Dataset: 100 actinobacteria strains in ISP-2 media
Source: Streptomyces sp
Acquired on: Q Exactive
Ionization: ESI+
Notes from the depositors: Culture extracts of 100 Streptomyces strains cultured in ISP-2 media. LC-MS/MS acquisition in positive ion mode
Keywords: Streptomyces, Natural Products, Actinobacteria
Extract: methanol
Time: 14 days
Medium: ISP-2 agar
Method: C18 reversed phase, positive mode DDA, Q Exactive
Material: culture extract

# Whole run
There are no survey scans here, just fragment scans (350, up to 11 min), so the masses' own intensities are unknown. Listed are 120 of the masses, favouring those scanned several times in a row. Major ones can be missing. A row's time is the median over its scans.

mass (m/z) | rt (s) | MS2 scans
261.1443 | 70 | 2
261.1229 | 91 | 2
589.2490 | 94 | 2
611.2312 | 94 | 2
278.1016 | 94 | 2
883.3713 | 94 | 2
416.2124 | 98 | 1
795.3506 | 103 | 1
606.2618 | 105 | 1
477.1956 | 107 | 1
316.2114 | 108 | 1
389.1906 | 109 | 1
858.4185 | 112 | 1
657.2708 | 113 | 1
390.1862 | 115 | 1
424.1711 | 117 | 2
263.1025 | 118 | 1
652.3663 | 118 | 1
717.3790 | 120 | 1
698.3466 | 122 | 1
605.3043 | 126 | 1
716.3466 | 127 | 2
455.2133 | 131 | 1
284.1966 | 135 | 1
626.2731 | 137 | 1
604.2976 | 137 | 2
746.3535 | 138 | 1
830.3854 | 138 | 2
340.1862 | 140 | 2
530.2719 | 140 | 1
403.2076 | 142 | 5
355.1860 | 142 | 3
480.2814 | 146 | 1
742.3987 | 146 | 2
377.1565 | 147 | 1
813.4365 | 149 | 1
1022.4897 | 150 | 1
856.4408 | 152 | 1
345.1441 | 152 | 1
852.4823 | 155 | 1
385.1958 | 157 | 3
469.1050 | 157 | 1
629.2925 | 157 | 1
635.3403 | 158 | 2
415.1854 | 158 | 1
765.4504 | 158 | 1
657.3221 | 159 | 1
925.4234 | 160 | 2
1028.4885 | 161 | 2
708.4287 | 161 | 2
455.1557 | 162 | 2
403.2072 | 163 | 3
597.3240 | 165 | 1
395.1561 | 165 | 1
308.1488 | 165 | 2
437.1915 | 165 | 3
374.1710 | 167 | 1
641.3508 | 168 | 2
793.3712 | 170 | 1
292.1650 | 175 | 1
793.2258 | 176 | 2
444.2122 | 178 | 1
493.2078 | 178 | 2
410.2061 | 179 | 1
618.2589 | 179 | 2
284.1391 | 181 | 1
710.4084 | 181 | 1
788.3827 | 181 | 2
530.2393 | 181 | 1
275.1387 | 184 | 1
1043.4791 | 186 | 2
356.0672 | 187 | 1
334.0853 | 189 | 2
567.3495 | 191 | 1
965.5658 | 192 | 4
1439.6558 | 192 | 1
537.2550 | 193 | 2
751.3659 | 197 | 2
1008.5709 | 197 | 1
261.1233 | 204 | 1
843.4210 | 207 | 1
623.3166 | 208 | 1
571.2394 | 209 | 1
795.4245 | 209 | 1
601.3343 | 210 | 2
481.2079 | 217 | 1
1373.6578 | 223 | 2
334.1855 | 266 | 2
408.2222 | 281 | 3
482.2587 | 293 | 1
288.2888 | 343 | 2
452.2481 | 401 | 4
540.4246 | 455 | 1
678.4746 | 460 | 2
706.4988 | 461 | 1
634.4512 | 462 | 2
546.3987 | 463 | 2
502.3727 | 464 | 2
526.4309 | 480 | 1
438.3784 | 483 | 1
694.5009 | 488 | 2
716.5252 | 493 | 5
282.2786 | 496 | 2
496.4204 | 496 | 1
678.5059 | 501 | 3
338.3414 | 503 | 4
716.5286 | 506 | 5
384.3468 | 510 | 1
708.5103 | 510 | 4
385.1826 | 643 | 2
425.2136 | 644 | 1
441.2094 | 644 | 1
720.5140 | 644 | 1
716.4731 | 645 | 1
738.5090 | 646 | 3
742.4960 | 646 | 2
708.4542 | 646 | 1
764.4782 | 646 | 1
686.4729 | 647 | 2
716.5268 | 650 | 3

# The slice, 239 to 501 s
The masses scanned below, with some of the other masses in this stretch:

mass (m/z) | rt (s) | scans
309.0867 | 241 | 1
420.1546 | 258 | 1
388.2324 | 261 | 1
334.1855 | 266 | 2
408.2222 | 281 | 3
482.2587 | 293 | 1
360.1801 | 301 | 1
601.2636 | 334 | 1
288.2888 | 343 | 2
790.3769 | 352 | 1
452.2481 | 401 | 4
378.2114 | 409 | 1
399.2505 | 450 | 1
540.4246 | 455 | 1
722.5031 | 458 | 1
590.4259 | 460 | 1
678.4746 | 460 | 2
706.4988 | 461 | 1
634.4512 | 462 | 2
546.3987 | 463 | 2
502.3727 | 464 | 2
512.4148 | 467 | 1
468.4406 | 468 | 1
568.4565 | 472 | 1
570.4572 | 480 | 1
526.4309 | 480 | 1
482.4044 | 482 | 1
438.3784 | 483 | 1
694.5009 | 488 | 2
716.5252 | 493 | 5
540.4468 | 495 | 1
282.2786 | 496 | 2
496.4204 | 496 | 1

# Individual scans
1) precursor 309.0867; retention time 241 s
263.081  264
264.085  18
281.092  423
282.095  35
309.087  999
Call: Likely Flazin, O=C(O)c1cc2c([nH]c3ccccc32)c(-c2ccc(CO)o2)n1 (C17H12N2O4, [M+H]+). Confidence 0.76.
Fragment ions:
- m/z 263.081 C16H11N2O2+ loss of CH2O2
- m/z 281.092 C16H13N2O3+ loss of CO
- m/z 309.087 precursor
Possible structures for C17H12N2O4 [M+H]+ (probability):
- Flazin, O=C(O)c1cc2c([nH]c3ccccc32)c(-c2ccc(CO)o2)n1 0.76
- none of these 0.24

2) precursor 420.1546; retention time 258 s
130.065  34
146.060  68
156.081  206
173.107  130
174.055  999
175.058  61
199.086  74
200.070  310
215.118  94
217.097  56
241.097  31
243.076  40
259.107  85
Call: Likely formula C23H21N3O5 ([M+H]+, ion C23H22N3O5+). Confidence 0.99.
Fragment ions:
- m/z 146.060 C9H8NO+
- m/z 156.081 C11H10N+
- m/z 173.107 C11H13N2+
- m/z 174.055 C10H8NO2+
- m/z 199.086 C12H11N2O+
- m/z 200.070 C12H10NO2+
- m/z 215.118 C13H15N2O+
- m/z 217.097 C12H13N2O2+
- m/z 259.107 C14H15N2O3+

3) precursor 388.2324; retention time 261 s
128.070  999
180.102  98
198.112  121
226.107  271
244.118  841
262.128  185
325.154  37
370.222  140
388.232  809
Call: Tentative composition C19H34NO7+. Confidence 0.81.
Fragment ions:
- m/z 128.070 C6H10NO2+
- m/z 180.102 C10H14NO2+
- m/z 198.112 C10H16NO3+
- m/z 226.107 C11H16NO4+
- m/z 244.118 C11H18NO5+
- m/z 262.128 C11H20NO6+
- m/z 370.222 C19H32NO6+ loss of H2O
- m/z 388.232 precursor

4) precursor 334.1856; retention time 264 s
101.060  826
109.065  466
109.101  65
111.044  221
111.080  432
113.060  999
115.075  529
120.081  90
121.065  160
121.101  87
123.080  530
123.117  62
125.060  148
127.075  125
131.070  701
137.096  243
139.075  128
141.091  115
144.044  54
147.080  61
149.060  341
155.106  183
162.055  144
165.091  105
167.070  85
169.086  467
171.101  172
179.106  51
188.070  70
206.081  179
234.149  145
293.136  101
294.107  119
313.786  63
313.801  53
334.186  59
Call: Likely formula C15H24O7 ([M+NH4]+, ion C15H28NO7+). This scan alone may not settle the call. Confidence 0.80.
Fragment ions:
- m/z 101.060 C5H9O2+
- m/z 109.065 C7H9O+
- m/z 109.101 C8H13+
- m/z 111.044 C6H7O2+
- m/z 111.080 C7H11O+
- m/z 113.060 C6H9O2+
- m/z 115.075 C6H11O2+
- m/z 121.065 C8H9O+
- m/z 121.101 C9H13+
- m/z 123.080 C8H11O+
- m/z 123.117 C9H15+
- m/z 125.060 C7H9O2+
- m/z 127.075 C7H11O2+
- m/z 131.070 C6H11O3+
- m/z 137.096 C9H13O+
- m/z 139.075 C8H11O2+
- m/z 141.091 C8H13O2+
- m/z 147.080 C10H11O+
- m/z 149.060 C9H9O2+
- m/z 155.106 C9H15O2+
- m/z 162.055 C9H8NO2+
- m/z 165.091 C10H13O2+
- m/z 167.070 C9H11O3+
- m/z 169.086 C9H13O3+
- m/z 171.101 C9H15O3+
- m/z 179.106 C11H15O2+
- m/z 234.149 C14H20NO2+
- m/z 334.186 precursor

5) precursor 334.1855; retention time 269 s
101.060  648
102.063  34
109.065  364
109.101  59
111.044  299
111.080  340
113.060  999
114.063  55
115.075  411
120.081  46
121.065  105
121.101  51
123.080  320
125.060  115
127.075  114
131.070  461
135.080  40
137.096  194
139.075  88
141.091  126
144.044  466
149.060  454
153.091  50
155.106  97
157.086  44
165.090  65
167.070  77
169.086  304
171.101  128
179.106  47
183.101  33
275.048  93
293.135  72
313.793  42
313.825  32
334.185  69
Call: Tentative composition C15H28NO7+. This scan alone may not settle the call. Confidence 0.86.
Fragment ions:
- m/z 101.060 C5H9O2+
- m/z 109.065 C7H9O+
- m/z 109.101 C8H13+
- m/z 111.044 C6H7O2+
- m/z 111.080 C7H11O+
- m/z 113.060 C6H9O2+
- m/z 115.075 C6H11O2+
- m/z 121.065 C8H9O+
- m/z 121.101 C9H13+
- m/z 123.080 C8H11O+
- m/z 125.060 C7H9O2+
- m/z 127.075 C7H11O2+
- m/z 131.070 C6H11O3+
- m/z 135.080 C9H11O+
- m/z 137.096 C9H13O+
- m/z 139.075 C8H11O2+
- m/z 141.091 C8H13O2+
- m/z 149.060 C9H9O2+
- m/z 153.091 C9H13O2+
- m/z 155.106 C9H15O2+
- m/z 157.086 C8H13O3+
- m/z 165.090 C10H13O2+
- m/z 167.070 C9H11O3+
- m/z 169.086 C9H13O3+
- m/z 171.101 C9H15O3+
- m/z 179.106 C11H15O2+
- m/z 334.185 precursor

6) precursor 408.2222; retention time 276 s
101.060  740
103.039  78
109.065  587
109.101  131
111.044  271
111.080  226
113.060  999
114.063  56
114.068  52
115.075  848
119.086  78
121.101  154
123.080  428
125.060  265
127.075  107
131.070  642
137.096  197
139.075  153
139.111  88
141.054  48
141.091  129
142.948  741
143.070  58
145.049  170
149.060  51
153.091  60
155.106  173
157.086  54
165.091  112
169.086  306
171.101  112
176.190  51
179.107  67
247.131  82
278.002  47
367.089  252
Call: Likely formula C18H30O9 ([M+NH4]+, ion C18H34NO9+). Confidence 0.75.
Fragment ions:
- m/z 101.060 C5H9O2+
- m/z 103.039 C4H7O3+
- m/z 109.065 C7H9O+
- m/z 109.101 C8H13+
- m/z 111.044 C6H7O2+
- m/z 111.080 C7H11O+
- m/z 113.060 C6H9O2+
- m/z 115.075 C6H11O2+
- m/z 119.086 C9H11+
- m/z 121.101 C9H13+
- m/z 123.080 C8H11O+
- m/z 125.060 C7H9O2+
- m/z 127.075 C7H11O2+
- m/z 131.070 C6H11O3+
- m/z 137.096 C9H13O+
- m/z 139.075 C8H11O2+
- m/z 139.111 C9H15O+
- m/z 141.054 C7H9O3+
- m/z 141.091 C8H13O2+
- m/z 143.070 C7H11O3+
- m/z 145.049 C6H9O4+
- m/z 149.060 C9H9O2+
- m/z 153.091 C9H13O2+
- m/z 155.106 C9H15O2+
- m/z 157.086 C8H13O3+
- m/z 165.091 C10H13O2+
- m/z 169.086 C9H13O3+
- m/z 171.101 C9H15O3+
- m/z 179.107 C11H15O2+

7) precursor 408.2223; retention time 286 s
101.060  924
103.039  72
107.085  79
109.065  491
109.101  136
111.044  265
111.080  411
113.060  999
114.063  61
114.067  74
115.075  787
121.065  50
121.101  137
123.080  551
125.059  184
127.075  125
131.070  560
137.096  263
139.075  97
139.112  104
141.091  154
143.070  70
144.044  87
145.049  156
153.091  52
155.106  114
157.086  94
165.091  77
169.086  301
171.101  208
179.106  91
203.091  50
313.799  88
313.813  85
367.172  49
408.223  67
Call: Likely formula C18H30O9 ([M+NH4]+, ion C18H34NO9+). Confidence 0.76.
Fragment ions:
- m/z 101.060 C5H9O2+
- m/z 103.039 C4H7O3+
- m/z 107.085 C8H11+
- m/z 109.065 C7H9O+
- m/z 109.101 C8H13+
- m/z 111.044 C6H7O2+
- m/z 111.080 C7H11O+
- m/z 113.060 C6H9O2+
- m/z 115.075 C6H11O2+
- m/z 121.065 C8H9O+
- m/z 121.101 C9H13+
- m/z 123.080 C8H11O+
- m/z 125.059 C7H9O2+
- m/z 127.075 C7H11O2+
- m/z 131.070 C6H11O3+
- m/z 137.096 C9H13O+
- m/z 139.075 C8H11O2+
- m/z 139.112 C9H15O+
- m/z 141.091 C8H13O2+
- m/z 143.070 C7H11O3+
- m/z 145.049 C6H9O4+
- m/z 153.091 C9H13O2+
- m/z 155.106 C9H15O2+
- m/z 157.086 C8H13O3+
- m/z 165.091 C10H13O2+
- m/z 169.086 C9H13O3+
- m/z 171.101 C9H15O3+
- m/z 179.106 C11H15O2+
- m/z 203.091 C9H15O5+
- m/z 408.223 precursor

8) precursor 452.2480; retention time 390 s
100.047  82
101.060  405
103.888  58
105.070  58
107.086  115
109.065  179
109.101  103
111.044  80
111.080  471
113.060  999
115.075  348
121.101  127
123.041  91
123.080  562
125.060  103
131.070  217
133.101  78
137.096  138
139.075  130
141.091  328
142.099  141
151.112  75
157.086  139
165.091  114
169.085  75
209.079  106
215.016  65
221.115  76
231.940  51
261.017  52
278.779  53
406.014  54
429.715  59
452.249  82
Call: Tentative composition C20H38NO10+. Confidence 0.55.
Fragment ions:
- m/z 101.060 C5H9O2+
- m/z 105.070 C8H9+
- m/z 107.086 C8H11+
- m/z 109.065 C7H9O+
- m/z 109.101 C8H13+
- m/z 111.044 C6H7O2+
- m/z 111.080 C7H11O+
- m/z 113.060 C6H9O2+
- m/z 115.075 C6H11O2+
- m/z 121.101 C9H13+
- m/z 123.080 C8H11O+
- m/z 125.060 C7H9O2+
- m/z 131.070 C6H11O3+
- m/z 133.101 C10H13+
- m/z 137.096 C9H13O+
- m/z 139.075 C8H11O2+
- m/z 141.091 C8H13O2+
- m/z 151.112 C10H15O+
- m/z 157.086 C8H13O3+
- m/z 165.091 C10H13O2+
- m/z 169.085 C9H13O3+
- m/z 452.249 precursor

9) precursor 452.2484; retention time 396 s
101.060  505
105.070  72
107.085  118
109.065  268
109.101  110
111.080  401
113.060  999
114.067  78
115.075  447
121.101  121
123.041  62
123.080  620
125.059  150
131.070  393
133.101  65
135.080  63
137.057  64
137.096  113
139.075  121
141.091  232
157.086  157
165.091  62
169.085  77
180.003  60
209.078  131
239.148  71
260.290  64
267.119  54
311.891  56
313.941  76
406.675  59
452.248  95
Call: Tentative composition C20H38NO10+. Confidence 0.55.
Fragment ions:
- m/z 101.060 C5H9O2+
- m/z 105.070 C8H9+
- m/z 107.085 C8H11+
- m/z 109.065 C7H9O+
- m/z 109.101 C8H13+
- m/z 111.080 C7H11O+
- m/z 113.060 C6H9O2+
- m/z 115.075 C6H11O2+
- m/z 121.101 C9H13+
- m/z 123.080 C8H11O+
- m/z 125.059 C7H9O2+
- m/z 131.070 C6H11O3+
- m/z 133.101 C10H13+
- m/z 135.080 C9H11O+
- m/z 137.096 C9H13O+
- m/z 139.075 C8H11O2+
- m/z 141.091 C8H13O2+
- m/z 157.086 C8H13O3+
- m/z 165.091 C10H13O2+
- m/z 169.085 C9H13O3+
- m/z 239.148 C10H23O6+
- m/z 452.248 precursor

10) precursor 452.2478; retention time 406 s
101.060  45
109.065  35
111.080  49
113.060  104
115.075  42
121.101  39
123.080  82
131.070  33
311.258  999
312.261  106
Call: Formula candidates: C20H38NO10+ 0.45.

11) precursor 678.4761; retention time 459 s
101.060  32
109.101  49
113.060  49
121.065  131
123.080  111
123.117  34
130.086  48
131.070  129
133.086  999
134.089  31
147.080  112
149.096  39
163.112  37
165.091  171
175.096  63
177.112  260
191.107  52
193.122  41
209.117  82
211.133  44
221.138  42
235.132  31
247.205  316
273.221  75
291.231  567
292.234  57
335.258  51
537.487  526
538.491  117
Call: [M+NH4]+ of C35H64O11; a weak lead is CCCCCCCCCc1ccc(OCCOCCOCCOCCOCCOCCOCCOCCOCCOCCO)cc1 or something close to it. Confidence 0.52. Likely class: Phenol ethers.
Fragment ions:
- m/z 109.101 C8H13+
- m/z 113.060 C6H9O2+
- m/z 121.065 C8H9O+
- m/z 123.080 C8H11O+
- m/z 131.070 C6H11O3+
- m/z 133.086 C6H13O3+
- m/z 147.080 C10H11O+
- m/z 165.091 C10H13O2+
- m/z 175.096 C8H15O4+
- m/z 177.112 C8H17O4+
- m/z 191.107 C12H15O2+
- m/z 193.122 C12H17O2+
- m/z 209.117 C12H17O3+
- m/z 211.133 C12H19O3+
- m/z 221.138 C10H21O5+
- m/z 247.205 C17H27O+
- m/z 273.221 C19H29O+
- m/z 291.231 C19H31O2+
- m/z 335.258 C21H35O3+
- m/z 537.487 C34H65O4+
Possible structures for C35H64O11 [M+NH4]+ (probability):
- CCCCCCCCCc1ccc(OCCOCCOCCOCCOCCOCCOCCOCCOCCOCCO)cc1 0.20
- CCCCCC(C)(CC)c1ccc(OCCOCCOCCOCCOCCOCCOCCOCCOCCOCCO)cc1 0.03
- none of these 0.77

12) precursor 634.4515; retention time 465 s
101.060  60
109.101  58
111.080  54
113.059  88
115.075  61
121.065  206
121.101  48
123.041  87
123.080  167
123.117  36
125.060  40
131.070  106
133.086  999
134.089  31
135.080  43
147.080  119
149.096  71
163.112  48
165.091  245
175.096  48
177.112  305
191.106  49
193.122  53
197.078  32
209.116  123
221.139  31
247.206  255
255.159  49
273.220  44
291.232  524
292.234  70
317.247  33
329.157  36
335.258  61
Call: Tentatively Nonoxynol-9, CCCCCCCCCc1ccc(OCCOCCOCCOCCOCCOCCOCCOCCOCCO)cc1 (C33H60O10, [M+NH4]+). Confidence 0.63. Likely class: Phenol ethers.
Fragment ions:
- m/z 101.060 C5H9O2+
- m/z 109.101 C8H13+
- m/z 111.080 C7H11O+
- m/z 113.059 C6H9O2+
- m/z 115.075 C6H11O2+
- m/z 121.065 C8H9O+
- m/z 121.101 C9H13+
- m/z 123.080 C8H11O+
- m/z 125.060 C7H9O2+
- m/z 131.070 C6H11O3+
- m/z 133.086 C6H13O3+
- m/z 135.080 C9H11O+
- m/z 147.080 C10H11O+
- m/z 149.096 C10H13O+
- m/z 163.112 C11H15O+
- m/z 165.091 C10H13O2+
- m/z 175.096 C8H15O4+
- m/z 177.112 C8H17O4+
- m/z 191.106 C12H15O2+
- m/z 193.122 C12H17O2+
- m/z 209.116 C12H17O3+
- m/z 247.206 C17H27O+
- m/z 255.159 C14H23O4+
- m/z 273.220 C19H29O+
- m/z 291.232 C19H31O2+
- m/z 335.258 C21H35O3+
Possible structures for C33H60O10 [M+NH4]+ (probability):
- Nonoxynol-9, CCCCCCCCCc1ccc(OCCOCCOCCOCCOCCOCCOCCOCCOCCO)cc1 0.63
- CCC(C)CC(C)(CC)c1ccc(OCCOCCOCCOCCOCCOCCOCCOCCOCCO)cc1 0.06
- CCC(C)CCC(CC)c1ccc(OCCOCCOCCOCCOCCOCCOCCOCCOCCO)cc1 0.05
- CCCCCCC(C)(C)c1ccc(OCCOCCOCCOCCOCCOCCOCCOCCOCCO)cc1 0.04
- none of these 0.22

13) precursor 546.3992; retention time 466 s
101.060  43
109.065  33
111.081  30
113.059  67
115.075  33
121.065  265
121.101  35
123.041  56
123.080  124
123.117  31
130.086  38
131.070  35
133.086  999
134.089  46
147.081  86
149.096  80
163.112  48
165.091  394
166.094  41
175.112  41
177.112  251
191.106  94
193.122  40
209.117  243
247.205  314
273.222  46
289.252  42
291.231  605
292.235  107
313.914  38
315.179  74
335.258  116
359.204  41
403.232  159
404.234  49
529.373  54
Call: [M+NH4]+ of C29H52O8; a weak lead is CCCCCCCCCc1ccc(OCCOCCOCCOCCOCCOCCOCCO)cc1 or something close to it. Confidence 0.51.
Fragment ions:
- m/z 101.060 C5H9O2+
- m/z 113.059 C6H9O2+
- m/z 121.065 C8H9O+
- m/z 123.080 C8H11O+
- m/z 147.081 C10H11O+
- m/z 149.096 C10H13O+
- m/z 163.112 C11H15O+
- m/z 165.091 C10H13O2+
- m/z 175.112 C12H15O+
- m/z 191.106 C12H15O2+
- m/z 193.122 C12H17O2+
- m/z 209.117 C12H17O3+
- m/z 247.205 C17H27O+
- m/z 273.222 C19H29O+
- m/z 289.252 C20H33O+
- m/z 291.231 C19H31O2+
- m/z 315.179 C16H27O6+
- m/z 403.232 C20H35O8+
- m/z 529.373 C29H53O8+ loss of NH3
Possible structures for C29H52O8 [M+NH4]+ (probability):
- CCCCCCCCCc1ccc(OCCOCCOCCOCCOCCOCCOCCO)cc1 0.21
- CCCCCCC(C)(C)c1ccc(OCCOCCOCCOCCOCCOCCOCCO)cc1 0.17
- none of these 0.62

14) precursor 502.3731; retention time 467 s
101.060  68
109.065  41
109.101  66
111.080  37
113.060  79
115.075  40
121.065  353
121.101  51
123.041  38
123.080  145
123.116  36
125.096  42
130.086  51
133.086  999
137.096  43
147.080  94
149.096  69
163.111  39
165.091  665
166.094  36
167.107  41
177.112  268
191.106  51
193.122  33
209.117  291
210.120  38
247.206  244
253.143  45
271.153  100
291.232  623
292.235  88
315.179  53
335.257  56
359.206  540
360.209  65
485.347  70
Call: [M+NH4]+ of C27H48O7; a weak lead is CCCCCCCCCc1ccc(OCCOCCOCCOCCOCCOCCO)cc1 or something close to it. Confidence 0.51.
Fragment ions:
- m/z 101.060 C5H9O2+
- m/z 109.065 C7H9O+
- m/z 109.101 C8H13+
- m/z 113.060 C6H9O2+
- m/z 115.075 C6H11O2+
- m/z 121.065 C8H9O+
- m/z 121.101 C9H13+
- m/z 123.080 C8H11O+
- m/z 125.096 C8H13O+
- m/z 137.096 C9H13O+
- m/z 147.080 C10H11O+
- m/z 149.096 C10H13O+
- m/z 165.091 C10H13O2+
- m/z 167.107 C10H15O2+
- m/z 191.106 C12H15O2+
- m/z 209.117 C12H17O3+
- m/z 247.206 C17H27O+
- m/z 253.143 C14H21O4+
- m/z 271.153 C14H23O5+
- m/z 315.179 C16H27O6+
- m/z 359.206 C18H31O7+
- m/z 485.347 C27H49O7+ loss of NH3
Possible structures for C27H48O7 [M+NH4]+ (probability):
- CCCCCCCCCc1ccc(OCCOCCOCCOCCOCCOCCO)cc1 0.37
- CCCCCCC(C)(C)c1ccc(OCCOCCOCCOCCOCCOCCO)cc1 0.29
- CCC(C)CCC(CC)c1ccc(OCCOCCOCCOCCOCCOCCO)cc1 0.04
- none of these 0.30

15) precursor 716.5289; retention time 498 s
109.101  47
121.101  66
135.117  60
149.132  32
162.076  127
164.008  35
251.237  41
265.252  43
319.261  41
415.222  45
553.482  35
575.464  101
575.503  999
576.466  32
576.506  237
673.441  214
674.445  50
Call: By mass alone: 135.117 C10H15+, 121.101 C9H13+.

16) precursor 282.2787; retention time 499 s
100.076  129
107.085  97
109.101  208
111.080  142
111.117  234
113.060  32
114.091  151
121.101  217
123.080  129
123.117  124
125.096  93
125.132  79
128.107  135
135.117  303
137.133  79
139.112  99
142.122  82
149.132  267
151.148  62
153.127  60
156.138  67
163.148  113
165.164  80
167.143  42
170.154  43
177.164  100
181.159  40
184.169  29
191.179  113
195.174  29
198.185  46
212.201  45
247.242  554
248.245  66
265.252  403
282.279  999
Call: Tentatively the lipid FA 18:1 amide (C18H35NO, [M+H]+). Confidence 0.52.
Fragment ions:
- m/z 100.076 C5H10NO+
- m/z 107.085 C8H11+
- m/z 109.101 C8H13+
- m/z 111.080 C7H11O+
- m/z 111.117 C8H15+
- m/z 114.091 C6H12NO+
- m/z 121.101 C9H13+
- m/z 123.080 C8H11O+
- m/z 123.117 C9H15+
- m/z 125.096 C8H13O+
- m/z 125.132 C9H17+
- m/z 128.107 C7H14NO+
- m/z 135.117 C10H15+
- m/z 137.133 C10H17+
- m/z 139.112 C9H15O+
- m/z 142.122 C8H16NO+
- m/z 149.132 C11H17+
- m/z 151.148 C11H19+
- m/z 153.127 C10H17O+
- m/z 156.138 C9H18NO+
- m/z 165.164 C12H21+
- m/z 167.143 C11H19O+
- m/z 170.154 C10H20NO+
- m/z 181.159 C12H21O+
- m/z 184.169 C11H22NO+ loss of C7H14
- m/z 195.174 C13H23O+ loss of C5H13N
- m/z 198.185 C12H24NO+ loss of C6H12
- m/z 212.201 C13H26NO+ loss of C5H10
- m/z 247.242 C18H31+ loss of H2O + NH3
- m/z 265.252 C18H33O+ loss of NH3
- m/z 282.279 precursor

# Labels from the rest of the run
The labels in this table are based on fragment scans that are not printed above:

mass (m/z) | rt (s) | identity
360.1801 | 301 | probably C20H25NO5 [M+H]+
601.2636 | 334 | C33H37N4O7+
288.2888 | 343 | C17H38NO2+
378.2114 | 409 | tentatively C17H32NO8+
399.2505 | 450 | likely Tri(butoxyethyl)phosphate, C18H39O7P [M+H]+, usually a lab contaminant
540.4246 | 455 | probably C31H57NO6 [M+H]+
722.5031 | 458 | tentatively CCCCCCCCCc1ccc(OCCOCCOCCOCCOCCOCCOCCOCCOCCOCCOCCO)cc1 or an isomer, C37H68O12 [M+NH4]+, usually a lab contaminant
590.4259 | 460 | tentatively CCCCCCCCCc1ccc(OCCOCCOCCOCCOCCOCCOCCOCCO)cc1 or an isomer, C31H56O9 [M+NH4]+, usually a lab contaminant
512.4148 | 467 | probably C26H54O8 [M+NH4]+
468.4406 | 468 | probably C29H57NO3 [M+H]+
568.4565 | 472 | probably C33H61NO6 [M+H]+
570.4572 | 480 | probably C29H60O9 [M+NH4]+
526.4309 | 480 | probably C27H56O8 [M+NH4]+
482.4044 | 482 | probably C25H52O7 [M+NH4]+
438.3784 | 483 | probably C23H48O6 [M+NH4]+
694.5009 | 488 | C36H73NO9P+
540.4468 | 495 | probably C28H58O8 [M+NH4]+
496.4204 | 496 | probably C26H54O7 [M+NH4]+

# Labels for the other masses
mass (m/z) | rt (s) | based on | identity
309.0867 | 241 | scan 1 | likely Flazin, C17H12N2O4 [M+H]+
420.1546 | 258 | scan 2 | probably C23H21N3O5 [M+H]+
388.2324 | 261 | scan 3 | tentatively C19H34NO7+
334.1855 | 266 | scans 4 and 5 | probably C15H24O7 [M+NH4]+
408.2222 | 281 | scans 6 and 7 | probably C18H30O9 [M+NH4]+
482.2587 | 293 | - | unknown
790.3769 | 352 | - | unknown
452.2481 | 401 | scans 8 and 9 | tentatively C20H38NO10+
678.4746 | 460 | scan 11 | tentatively CCCCCCCCCc1ccc(OCCOCCOCCOCCOCCOCCOCCOCCOCCOCCO)cc1 or an isomer, C35H64O11 [M+NH4]+, usually a lab contaminant
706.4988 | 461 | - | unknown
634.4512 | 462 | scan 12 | tentatively Nonoxynol-9, C33H60O10 [M+NH4]+, usually a lab contaminant
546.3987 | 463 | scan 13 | tentatively CCCCCCCCCc1ccc(OCCOCCOCCOCCOCCOCCOCCO)cc1 or an isomer, C29H52O8 [M+NH4]+, usually a lab contaminant
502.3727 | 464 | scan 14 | tentatively CCCCCCCCCc1ccc(OCCOCCOCCOCCOCCOCCO)cc1 or an isomer, C27H48O7 [M+NH4]+, usually a lab contaminant
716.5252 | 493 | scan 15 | unknown
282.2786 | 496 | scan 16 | tentatively FA 18:1 amide, C18H35NO [M+H]+, usually a lab contaminant